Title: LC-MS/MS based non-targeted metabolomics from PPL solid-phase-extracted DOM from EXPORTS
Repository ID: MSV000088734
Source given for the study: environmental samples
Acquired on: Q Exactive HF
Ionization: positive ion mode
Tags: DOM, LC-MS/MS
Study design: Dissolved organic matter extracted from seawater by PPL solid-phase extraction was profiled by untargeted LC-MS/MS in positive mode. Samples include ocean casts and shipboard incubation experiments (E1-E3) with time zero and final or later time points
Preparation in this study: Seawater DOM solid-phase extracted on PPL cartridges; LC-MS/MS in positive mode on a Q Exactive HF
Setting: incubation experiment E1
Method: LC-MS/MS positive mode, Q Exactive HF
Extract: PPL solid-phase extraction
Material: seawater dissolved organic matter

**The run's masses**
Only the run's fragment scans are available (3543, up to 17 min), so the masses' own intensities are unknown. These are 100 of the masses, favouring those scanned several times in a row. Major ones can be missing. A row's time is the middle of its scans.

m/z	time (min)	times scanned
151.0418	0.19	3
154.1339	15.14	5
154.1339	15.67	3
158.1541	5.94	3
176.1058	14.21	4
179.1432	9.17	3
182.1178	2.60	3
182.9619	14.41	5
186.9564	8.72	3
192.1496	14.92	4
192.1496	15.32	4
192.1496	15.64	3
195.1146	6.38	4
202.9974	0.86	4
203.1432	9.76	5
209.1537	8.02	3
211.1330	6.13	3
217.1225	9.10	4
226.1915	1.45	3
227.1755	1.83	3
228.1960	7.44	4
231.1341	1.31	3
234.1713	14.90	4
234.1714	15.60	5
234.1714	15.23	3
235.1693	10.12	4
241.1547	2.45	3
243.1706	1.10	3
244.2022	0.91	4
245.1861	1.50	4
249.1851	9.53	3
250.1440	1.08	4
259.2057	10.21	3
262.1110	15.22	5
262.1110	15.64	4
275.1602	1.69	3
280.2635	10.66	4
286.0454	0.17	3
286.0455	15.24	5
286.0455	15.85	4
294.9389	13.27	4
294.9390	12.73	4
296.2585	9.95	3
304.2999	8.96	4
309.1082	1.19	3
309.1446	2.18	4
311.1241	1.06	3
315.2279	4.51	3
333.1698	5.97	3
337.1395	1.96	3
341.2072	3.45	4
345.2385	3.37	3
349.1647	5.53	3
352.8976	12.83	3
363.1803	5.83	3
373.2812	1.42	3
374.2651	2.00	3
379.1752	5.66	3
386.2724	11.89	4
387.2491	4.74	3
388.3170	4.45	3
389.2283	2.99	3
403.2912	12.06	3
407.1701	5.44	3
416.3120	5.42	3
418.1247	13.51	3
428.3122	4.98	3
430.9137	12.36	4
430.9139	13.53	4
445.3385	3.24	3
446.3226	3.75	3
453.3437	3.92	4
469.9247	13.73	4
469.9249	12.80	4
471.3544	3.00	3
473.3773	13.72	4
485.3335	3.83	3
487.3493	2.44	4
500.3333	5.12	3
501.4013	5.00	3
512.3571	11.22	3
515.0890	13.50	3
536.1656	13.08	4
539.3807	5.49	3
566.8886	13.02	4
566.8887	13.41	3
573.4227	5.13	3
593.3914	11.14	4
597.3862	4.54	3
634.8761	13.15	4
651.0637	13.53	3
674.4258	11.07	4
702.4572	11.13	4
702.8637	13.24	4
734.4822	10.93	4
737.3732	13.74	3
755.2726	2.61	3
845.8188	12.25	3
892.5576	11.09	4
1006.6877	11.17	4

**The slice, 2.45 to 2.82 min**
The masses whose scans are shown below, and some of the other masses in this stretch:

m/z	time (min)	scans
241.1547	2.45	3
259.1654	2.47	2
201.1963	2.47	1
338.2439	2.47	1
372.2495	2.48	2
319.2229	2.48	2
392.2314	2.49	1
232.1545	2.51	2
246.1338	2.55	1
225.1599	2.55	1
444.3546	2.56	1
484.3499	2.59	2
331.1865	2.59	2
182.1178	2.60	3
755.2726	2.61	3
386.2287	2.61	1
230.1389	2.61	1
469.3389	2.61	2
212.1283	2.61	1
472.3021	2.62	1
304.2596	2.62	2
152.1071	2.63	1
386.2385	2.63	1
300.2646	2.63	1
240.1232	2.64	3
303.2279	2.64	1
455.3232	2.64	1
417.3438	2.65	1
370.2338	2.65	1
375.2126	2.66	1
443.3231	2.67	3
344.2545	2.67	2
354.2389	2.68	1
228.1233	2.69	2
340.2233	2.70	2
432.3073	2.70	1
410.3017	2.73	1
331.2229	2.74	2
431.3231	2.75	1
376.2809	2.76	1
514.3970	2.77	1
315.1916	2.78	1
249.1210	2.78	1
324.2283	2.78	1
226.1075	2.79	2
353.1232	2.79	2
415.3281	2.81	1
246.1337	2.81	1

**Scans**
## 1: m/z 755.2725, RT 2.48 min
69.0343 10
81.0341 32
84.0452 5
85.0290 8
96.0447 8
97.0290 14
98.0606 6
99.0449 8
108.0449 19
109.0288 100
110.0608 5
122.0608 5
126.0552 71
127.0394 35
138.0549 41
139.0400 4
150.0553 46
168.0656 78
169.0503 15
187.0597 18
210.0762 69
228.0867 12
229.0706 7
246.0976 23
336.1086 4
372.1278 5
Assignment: Best ion formula, uncertain: C30H47N2O20+.
Peak formulas, by exact mass: 69.0343: C4H5O+; 81.0341: C5H5O+; 84.0452: C4H6NO+; 85.0290: C4H5O2+; 96.0447: C5H6NO+; 97.0290: C5H5O2+; 98.0606: C5H8NO+; 99.0449: C5H7O2+; 108.0449: C6H6NO+; 109.0288: C6H5O2+; 110.0608: C6H8NO+; 122.0608: C7H8NO+; 126.0552: C6H8NO2+; 127.0394: C6H7O3+; 138.0549: C7H8NO2+; 139.0400: C7H7O3+; 150.0553: C8H8NO2+; 168.0656: C8H10NO3+; 169.0503: C8H9O4+; 210.0762: C10H12NO4+; 228.0867: C10H14NO5+; 229.0706: C10H13O6+; 246.0976: C10H16NO6+; 336.1086: C16H18NO7+

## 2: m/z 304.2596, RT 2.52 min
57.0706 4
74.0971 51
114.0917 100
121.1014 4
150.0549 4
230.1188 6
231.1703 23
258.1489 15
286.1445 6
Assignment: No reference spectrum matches. Formula candidates: C15H34N3O3+, score 0.30. Low-mass fragments fit 114.0917 C6H12NO+, 74.0971 C4H12N+.

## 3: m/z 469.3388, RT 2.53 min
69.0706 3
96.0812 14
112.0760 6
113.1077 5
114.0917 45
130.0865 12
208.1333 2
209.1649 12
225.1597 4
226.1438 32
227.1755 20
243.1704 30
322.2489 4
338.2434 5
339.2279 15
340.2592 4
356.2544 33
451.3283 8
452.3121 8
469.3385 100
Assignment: Ion formula C24H45N4O5+; adduct and structure open.
Peak formulas, by exact mass: 69.0706: C5H9+; 96.0812: C6H10N+; 112.0760: C6H10NO+; 113.1077: C6H13N2+; 114.0917: C6H12NO+; 130.0865: C6H12NO2+; 208.1333: C12H18NO2+; 209.1649: C12H21N2O+; 225.1597: C12H21N2O2+; 226.1438: C12H20NO3+; 227.1755: C12H23N2O2+; 243.1704: C12H23N2O3+; 451.3283: C24H43N4O4+ loss of H2O; 469.3385: C24H45N4O5+ precursor

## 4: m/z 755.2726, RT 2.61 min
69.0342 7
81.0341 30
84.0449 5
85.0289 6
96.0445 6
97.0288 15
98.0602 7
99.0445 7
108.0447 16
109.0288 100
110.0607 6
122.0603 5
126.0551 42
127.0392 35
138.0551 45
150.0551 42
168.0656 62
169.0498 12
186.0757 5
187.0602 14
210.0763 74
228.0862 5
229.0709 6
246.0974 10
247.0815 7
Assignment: Best ion formula, uncertain: C30H47N2O20+.
Peak formulas, by exact mass: 69.0342: C4H5O+; 81.0341: C5H5O+; 84.0449: C4H6NO+; 85.0289: C4H5O2+; 96.0445: C5H6NO+; 97.0288: C5H5O2+; 98.0602: C5H8NO+; 99.0445: C5H7O2+; 108.0447: C6H6NO+; 109.0288: C6H5O2+; 110.0607: C6H8NO+; 122.0603: C7H8NO+; 126.0551: C6H8NO2+; 127.0392: C6H7O3+; 138.0551: C7H8NO2+; 150.0551: C8H8NO2+; 168.0656: C8H10NO3+; 169.0498: C8H9O4+; 187.0602: C8H11O5+; 210.0763: C10H12NO4+; 229.0709: C10H13O6+; 246.0974: C10H16NO6+; 247.0815: C10H15O7+

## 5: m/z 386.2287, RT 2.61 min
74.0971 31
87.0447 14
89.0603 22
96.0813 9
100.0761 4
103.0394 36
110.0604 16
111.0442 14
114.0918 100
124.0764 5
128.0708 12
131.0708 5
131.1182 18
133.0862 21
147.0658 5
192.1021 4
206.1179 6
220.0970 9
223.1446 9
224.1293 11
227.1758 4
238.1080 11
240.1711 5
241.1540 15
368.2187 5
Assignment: Best ion formula, uncertain: C18H32N3O6+.
Peak formulas, by exact mass: 74.0971: C4H12N+; 87.0447: C4H7O2+; 89.0603: C4H9O2+; 96.0813: C6H10N+; 100.0761: C5H10NO+; 103.0394: C4H7O3+; 110.0604: C6H8NO+; 111.0442: C6H7O2+; 114.0918: C6H12NO+; 124.0764: C7H10NO+; 128.0708: C6H10NO2+; 131.0708: C6H11O3+; 131.1182: C6H15N2O+; 133.0862: C6H13O3+; 147.0658: C6H11O4+; 192.1021: C11H14NO2+; 206.1179: C12H16NO2+; 223.1446: C12H19N2O2+; 224.1293: C12H18NO3+; 227.1758: C12H23N2O2+; 238.1080: C12H16NO4+; 240.1711: C12H22N3O2+; 368.2187: C18H30N3O5+ loss of H2O

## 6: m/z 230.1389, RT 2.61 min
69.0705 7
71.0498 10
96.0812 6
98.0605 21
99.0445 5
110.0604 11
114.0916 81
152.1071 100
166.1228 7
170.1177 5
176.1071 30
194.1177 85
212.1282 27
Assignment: Likely formula C11H19NO4 ([M+H]+, ion C11H20NO4+).
Peak formulas, by exact mass: 69.0705: C5H9+; 71.0498: C4H7O+; 96.0812: C6H10N+; 98.0605: C5H8NO+; 99.0445: C5H7O2+; 110.0604: C6H8NO+; 114.0916: C6H12NO+; 152.1071: C9H14NO+ loss of C2H6O3; 166.1228: C10H16NO+ loss of CH2O2 + H2O; 170.1177: C9H16NO2+ loss of C2H4O2; 176.1071: C11H14NO+ loss of 3 H2O; 194.1177: C11H16NO2+ loss of 2 H2O; 212.1282: C11H18NO3+ loss of H2O

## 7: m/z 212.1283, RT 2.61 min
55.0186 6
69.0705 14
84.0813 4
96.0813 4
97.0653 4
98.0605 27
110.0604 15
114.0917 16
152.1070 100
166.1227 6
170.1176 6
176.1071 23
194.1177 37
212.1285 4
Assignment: Likely formula C11H17NO3 ([M+H]+, ion C11H18NO3+).
Peak formulas, by exact mass: 55.0186: C3H3O+; 69.0705: C5H9+; 84.0813: C5H10N+; 96.0813: C6H10N+; 97.0653: C6H9O+; 98.0605: C5H8NO+; 110.0604: C6H8NO+; 114.0917: C6H12NO+ loss of C5H6O2; 152.1070: C9H14NO+ loss of C2H4O2; 166.1227: C10H16NO+ loss of CH2O2; 170.1176: C9H16NO2+ loss of C2H2O; 176.1071: C11H14NO+ loss of 2 H2O; 194.1177: C11H16NO2+ loss of H2O; 212.1285: C11H18NO3+ precursor
Chance of each structure for C11H17NO3 [M+H]+: 6-(pent-4-ynoylamino)hexanoic acid, C#CCCC(=O)NCCCCCC(=O)O, p=0.18; not listed, p=0.82

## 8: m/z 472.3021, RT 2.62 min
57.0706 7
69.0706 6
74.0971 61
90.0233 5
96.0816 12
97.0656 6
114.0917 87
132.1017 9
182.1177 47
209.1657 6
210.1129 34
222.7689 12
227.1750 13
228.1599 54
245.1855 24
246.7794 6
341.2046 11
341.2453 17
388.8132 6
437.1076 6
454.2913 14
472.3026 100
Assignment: Likely formula C23H41N3O7 ([M+H]+, ion C23H42N3O7+).
Peak formulas, by exact mass: 57.0706: C4H9+; 69.0706: C5H9+; 74.0971: C4H12N+; 96.0816: C6H10N+; 97.0656: C6H9O+; 114.0917: C6H12NO+; 132.1017: C6H14NO2+; 182.1177: C10H16NO2+; 209.1657: C12H21N2O+; 210.1129: C11H16NO3+; 228.1599: C12H22NO3+; 341.2453: C18H33N2O4+; 472.3026: C23H42N3O7+ precursor

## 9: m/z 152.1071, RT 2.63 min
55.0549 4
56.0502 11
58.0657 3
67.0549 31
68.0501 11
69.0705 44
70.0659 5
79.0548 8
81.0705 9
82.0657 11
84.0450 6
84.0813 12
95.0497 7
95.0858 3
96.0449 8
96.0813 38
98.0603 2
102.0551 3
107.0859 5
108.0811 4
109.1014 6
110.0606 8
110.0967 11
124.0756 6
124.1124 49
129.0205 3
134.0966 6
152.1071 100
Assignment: Ion formula C9H14NO+; adduct and structure open.
Peak formulas, by exact mass: 55.0549: C4H7+ loss of C5H7NO; 56.0502: C3H6N+ loss of C6H8O; 58.0657: C3H8N+ loss of C6H6O; 67.0549: C5H7+ loss of C4H7NO; 68.0501: C4H6N+ loss of C5H8O; 69.0705: C5H9+ loss of C4H5NO; 70.0659: C4H8N+ loss of C5H6O; 79.0548: C6H7+ loss of C3H7NO; 81.0705: C6H9+ loss of C3H5NO; 82.0657: C5H8N+ loss of C4H6O; 84.0450: C4H6NO+ loss of C5H8; 84.0813: C5H10N+ loss of C4H4O; 95.0497: C6H7O+ loss of C3H7N; 95.0858: C7H11+ loss of C2H3NO; 96.0449: C5H6NO+ loss of C4H8; 96.0813: C6H10N+ loss of C3H4O; 98.0603: C5H8NO+ loss of C4H6; 107.0859: C8H11+ loss of CH3NO; 108.0811: C7H10N+ loss of C2H4O; 109.1014: C8H13+ loss of HNCO; 110.0606: C6H8NO+ loss of C3H6; 110.0967: C7H12N+ loss of C2H2O; 124.0756: C7H10NO+ loss of C2H4; 124.1124: C8H14N+ loss of CO; 134.0966: C9H12N+ loss of H2O; 152.1071: C9H14NO+ precursor

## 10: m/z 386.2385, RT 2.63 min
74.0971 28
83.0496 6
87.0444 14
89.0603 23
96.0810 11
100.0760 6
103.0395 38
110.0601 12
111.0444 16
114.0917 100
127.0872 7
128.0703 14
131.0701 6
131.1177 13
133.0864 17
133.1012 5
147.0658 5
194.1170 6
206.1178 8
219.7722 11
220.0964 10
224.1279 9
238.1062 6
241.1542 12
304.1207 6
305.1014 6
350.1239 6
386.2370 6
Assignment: Best ion formula, uncertain: C16H36NO9+. A better scan would help confirm this.
Peak formulas, by exact mass: 83.0496: C5H7O+; 87.0444: C4H7O2+; 89.0603: C4H9O2+; 103.0395: C4H7O3+; 111.0444: C6H7O2+; 131.0701: C6H11O3+; 133.0864: C6H13O3+; 133.1012: C10H13+; 147.0658: C6H11O4+; 206.1178: C12H16NO2+; 386.2370: C16H36NO9+ precursor

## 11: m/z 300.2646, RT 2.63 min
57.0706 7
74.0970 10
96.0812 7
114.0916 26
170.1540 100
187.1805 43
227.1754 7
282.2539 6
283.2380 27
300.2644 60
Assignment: Likely formula C16H33N3O2 ([M+H]+, ion C16H34N3O2+).
Peak formulas, by exact mass: 57.0706: C4H9+; 74.0970: C4H12N+; 96.0812: C6H10N+; 114.0916: C6H12NO+; 170.1540: C10H20NO+; 187.1805: C10H23N2O+; 227.1754: C12H23N2O2+ loss of C4H11N; 300.2644: C16H34N3O2+ precursor

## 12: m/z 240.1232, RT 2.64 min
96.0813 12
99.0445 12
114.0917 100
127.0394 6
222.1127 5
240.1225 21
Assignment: Ion formula C12H18NO4+; adduct and structure open.
Peak formulas, by exact mass: 96.0813: C6H10N+; 99.0445: C5H7O2+; 114.0917: C6H12NO+; 127.0394: C6H7O3+; 222.1127: C12H16NO3+ loss of H2O; 240.1225: C12H18NO4+ precursor

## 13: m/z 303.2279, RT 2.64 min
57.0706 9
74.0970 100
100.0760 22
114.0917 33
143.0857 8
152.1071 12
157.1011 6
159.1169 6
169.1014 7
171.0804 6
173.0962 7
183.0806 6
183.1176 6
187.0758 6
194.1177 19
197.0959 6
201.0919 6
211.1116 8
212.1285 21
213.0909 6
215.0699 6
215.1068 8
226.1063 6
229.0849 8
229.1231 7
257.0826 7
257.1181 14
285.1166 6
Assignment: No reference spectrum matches. Formula candidates: C15H31N2O4+, score 0.32. Low-mass fragments fit 114.0917 C6H12NO+, 100.0760 C5H10NO+, 74.0970 C4H12N+.

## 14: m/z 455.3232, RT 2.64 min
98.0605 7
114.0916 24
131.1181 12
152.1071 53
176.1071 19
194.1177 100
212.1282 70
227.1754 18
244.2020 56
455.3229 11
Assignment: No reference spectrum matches. No formula scored well. Low-mass fragments fit 152.1071 C9H14NO+, 131.1181 C6H15N2O+, 114.0916 C6H12NO+, 98.0605 C5H8NO+.

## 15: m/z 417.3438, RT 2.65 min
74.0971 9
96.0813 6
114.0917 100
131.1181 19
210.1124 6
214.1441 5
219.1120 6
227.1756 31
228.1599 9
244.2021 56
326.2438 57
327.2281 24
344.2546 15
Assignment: Best ion formula, uncertain: C21H45N4O4+. This ion alone may not settle the call.
Peak formulas, by exact mass: 74.0971: C4H12N+; 96.0813: C6H10N+; 114.0917: C6H12NO+; 131.1181: C6H15N2O+; 210.1124: C11H16NO3+; 214.1441: C11H20NO3+; 227.1756: C12H23N2O2+; 228.1599: C12H22NO3+; 244.2021: C12H26N3O2+; 344.2546: C17H34N3O4+ loss of C4H11N

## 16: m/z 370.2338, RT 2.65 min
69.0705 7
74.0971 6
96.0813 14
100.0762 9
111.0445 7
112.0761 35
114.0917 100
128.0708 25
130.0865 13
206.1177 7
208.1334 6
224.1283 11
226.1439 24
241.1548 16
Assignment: Best ion formula, uncertain: C18H32N3O5+.
Peak formulas, by exact mass: 69.0705: C5H9+; 74.0971: C4H12N+; 96.0813: C6H10N+; 100.0762: C5H10NO+; 111.0445: C6H7O2+; 112.0761: C6H10NO+; 114.0917: C6H12NO+; 128.0708: C6H10NO2+; 130.0865: C6H12NO2+; 206.1177: C12H16NO2+; 208.1334: C12H18NO2+; 224.1283: C12H18NO3+; 226.1439: C12H20NO3+; 241.1548: C12H21N2O3+

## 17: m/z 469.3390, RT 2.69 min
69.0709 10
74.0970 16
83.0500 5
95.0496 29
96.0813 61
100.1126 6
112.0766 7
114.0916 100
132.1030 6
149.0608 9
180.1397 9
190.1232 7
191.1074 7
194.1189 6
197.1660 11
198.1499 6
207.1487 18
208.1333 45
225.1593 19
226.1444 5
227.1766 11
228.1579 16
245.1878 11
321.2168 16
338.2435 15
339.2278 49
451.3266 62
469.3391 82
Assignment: Ion formula C24H45N4O5+; adduct and structure open. This ion alone may not settle the call.
Peak formulas, by exact mass: 69.0709: C5H9+; 74.0970: C4H12N+; 83.0500: C5H7O+; 95.0496: C6H7O+; 96.0813: C6H10N+; 100.1126: C6H14N+; 112.0766: C6H10NO+; 114.0916: C6H12NO+; 132.1030: C6H14NO2+; 149.0608: C9H9O2+; 180.1397: C11H18NO+; 190.1232: C12H16NO+; 191.1074: C12H15O2+; 194.1189: C11H16NO2+; 197.1660: C11H21N2O+; 198.1499: C11H20NO2+; 208.1333: C12H18NO2+; 226.1444: C12H20NO3+; 227.1766: C12H23N2O2+; 245.1878: C12H25N2O3+; 469.3391: C24H45N4O5+ precursor

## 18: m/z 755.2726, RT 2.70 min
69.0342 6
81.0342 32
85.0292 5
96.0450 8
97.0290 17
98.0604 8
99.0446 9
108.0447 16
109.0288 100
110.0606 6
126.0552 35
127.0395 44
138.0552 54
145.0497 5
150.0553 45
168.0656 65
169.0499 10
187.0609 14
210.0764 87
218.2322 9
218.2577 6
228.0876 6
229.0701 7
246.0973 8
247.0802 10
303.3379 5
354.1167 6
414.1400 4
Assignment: Best ion formula, uncertain: C30H47N2O20+.
Peak formulas, by exact mass: 69.0342: C4H5O+; 81.0342: C5H5O+; 85.0292: C4H5O2+; 96.0450: C5H6NO+; 97.0290: C5H5O2+; 98.0604: C5H8NO+; 99.0446: C5H7O2+; 108.0447: C6H6NO+; 109.0288: C6H5O2+; 110.0606: C6H8NO+; 126.0552: C6H8NO2+; 127.0395: C6H7O3+; 138.0552: C7H8NO2+; 145.0497: C6H9O4+; 150.0553: C8H8NO2+; 168.0656: C8H10NO3+; 169.0499: C8H9O4+; 187.0609: C8H11O5+; 210.0764: C10H12NO4+; 228.0876: C10H14NO5+; 246.0973: C10H16NO6+; 414.1400: C18H24NO10+

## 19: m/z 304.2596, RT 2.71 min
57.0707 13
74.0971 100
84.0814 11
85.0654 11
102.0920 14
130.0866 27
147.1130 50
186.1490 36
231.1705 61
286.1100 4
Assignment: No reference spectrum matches. Formula candidates: C15H34N3O3+, score 0.49. Low-mass fragments fit 147.1130 C6H15N2O2+, 130.0866 C6H12NO2+, 102.0920 C5H12NO+, 85.0654 C5H9O+, 84.0814 C5H10N+, 74.0971 C4H12N+.

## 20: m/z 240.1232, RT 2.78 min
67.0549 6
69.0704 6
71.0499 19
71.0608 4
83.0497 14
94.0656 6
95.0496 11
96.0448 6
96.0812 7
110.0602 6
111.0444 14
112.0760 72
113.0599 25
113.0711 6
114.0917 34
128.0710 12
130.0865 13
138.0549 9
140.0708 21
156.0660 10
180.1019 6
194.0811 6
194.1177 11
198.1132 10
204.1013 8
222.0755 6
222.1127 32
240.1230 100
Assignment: Ion formula C12H18NO4+; adduct and structure open.
Peak formulas, by exact mass: 67.0549: C5H7+; 69.0704: C5H9+; 71.0499: C4H7O+; 83.0497: C5H7O+; 94.0656: C6H8N+; 95.0496: C6H7O+; 96.0448: C5H6NO+; 96.0812: C6H10N+; 110.0602: C6H8NO+; 111.0444: C6H7O2+; 112.0760: C6H10NO+; 113.0599: C6H9O2+; 114.0917: C6H12NO+; 128.0710: C6H10NO2+; 130.0865: C6H12NO2+; 138.0549: C7H8NO2+; 140.0708: C7H10NO2+; 156.0660: C7H10NO3+ loss of C5H8O; 180.1019: C10H14NO2+ loss of C2H4O2; 194.0811: C10H12NO3+ loss of C2H6O; 194.1177: C11H16NO2+ loss of CH2O2; 198.1132: C10H16NO3+ loss of C2H2O; 222.1127: C12H16NO3+ loss of H2O; 240.1230: C12H18NO4+ precursor

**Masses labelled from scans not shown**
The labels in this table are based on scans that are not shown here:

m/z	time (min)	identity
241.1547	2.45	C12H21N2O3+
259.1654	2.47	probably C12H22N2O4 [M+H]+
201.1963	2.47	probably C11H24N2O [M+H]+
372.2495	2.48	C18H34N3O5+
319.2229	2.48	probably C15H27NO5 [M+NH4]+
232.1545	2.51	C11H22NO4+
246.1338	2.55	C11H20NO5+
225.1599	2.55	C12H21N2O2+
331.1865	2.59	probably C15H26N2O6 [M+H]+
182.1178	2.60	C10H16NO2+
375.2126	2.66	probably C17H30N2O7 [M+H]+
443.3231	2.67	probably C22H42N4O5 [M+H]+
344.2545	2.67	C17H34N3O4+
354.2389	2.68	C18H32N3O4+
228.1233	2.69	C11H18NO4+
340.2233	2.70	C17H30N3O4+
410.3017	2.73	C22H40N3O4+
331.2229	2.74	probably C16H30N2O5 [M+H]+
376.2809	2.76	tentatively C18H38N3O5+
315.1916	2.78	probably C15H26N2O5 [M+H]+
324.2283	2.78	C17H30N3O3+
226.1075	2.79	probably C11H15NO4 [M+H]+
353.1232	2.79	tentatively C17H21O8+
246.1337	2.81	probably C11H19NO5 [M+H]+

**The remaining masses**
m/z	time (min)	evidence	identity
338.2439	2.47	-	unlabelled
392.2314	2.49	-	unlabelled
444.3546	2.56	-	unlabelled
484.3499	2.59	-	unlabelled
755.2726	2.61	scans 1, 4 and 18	tentatively C30H47N2O20+
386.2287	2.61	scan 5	tentatively C18H32N3O6+
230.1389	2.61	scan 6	probably C11H19NO4 [M+H]+
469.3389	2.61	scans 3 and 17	C24H45N4O5+
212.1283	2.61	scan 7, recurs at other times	probably C11H17NO3 [M+H]+ (perhaps background, or a peak's tail)
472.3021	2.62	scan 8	probably C23H41N3O7 [M+H]+
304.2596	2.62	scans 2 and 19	unlabelled
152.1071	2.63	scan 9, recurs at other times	C9H14NO+ (perhaps background, or a peak's tail)
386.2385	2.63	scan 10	tentatively C16H36NO9+
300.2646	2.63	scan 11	probably C16H33N3O2 [M+H]+
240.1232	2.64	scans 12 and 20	C12H18NO4+
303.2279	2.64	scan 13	unlabelled
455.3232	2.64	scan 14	unlabelled
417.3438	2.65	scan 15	tentatively C21H45N4O4+
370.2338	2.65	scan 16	tentatively C18H32N3O5+
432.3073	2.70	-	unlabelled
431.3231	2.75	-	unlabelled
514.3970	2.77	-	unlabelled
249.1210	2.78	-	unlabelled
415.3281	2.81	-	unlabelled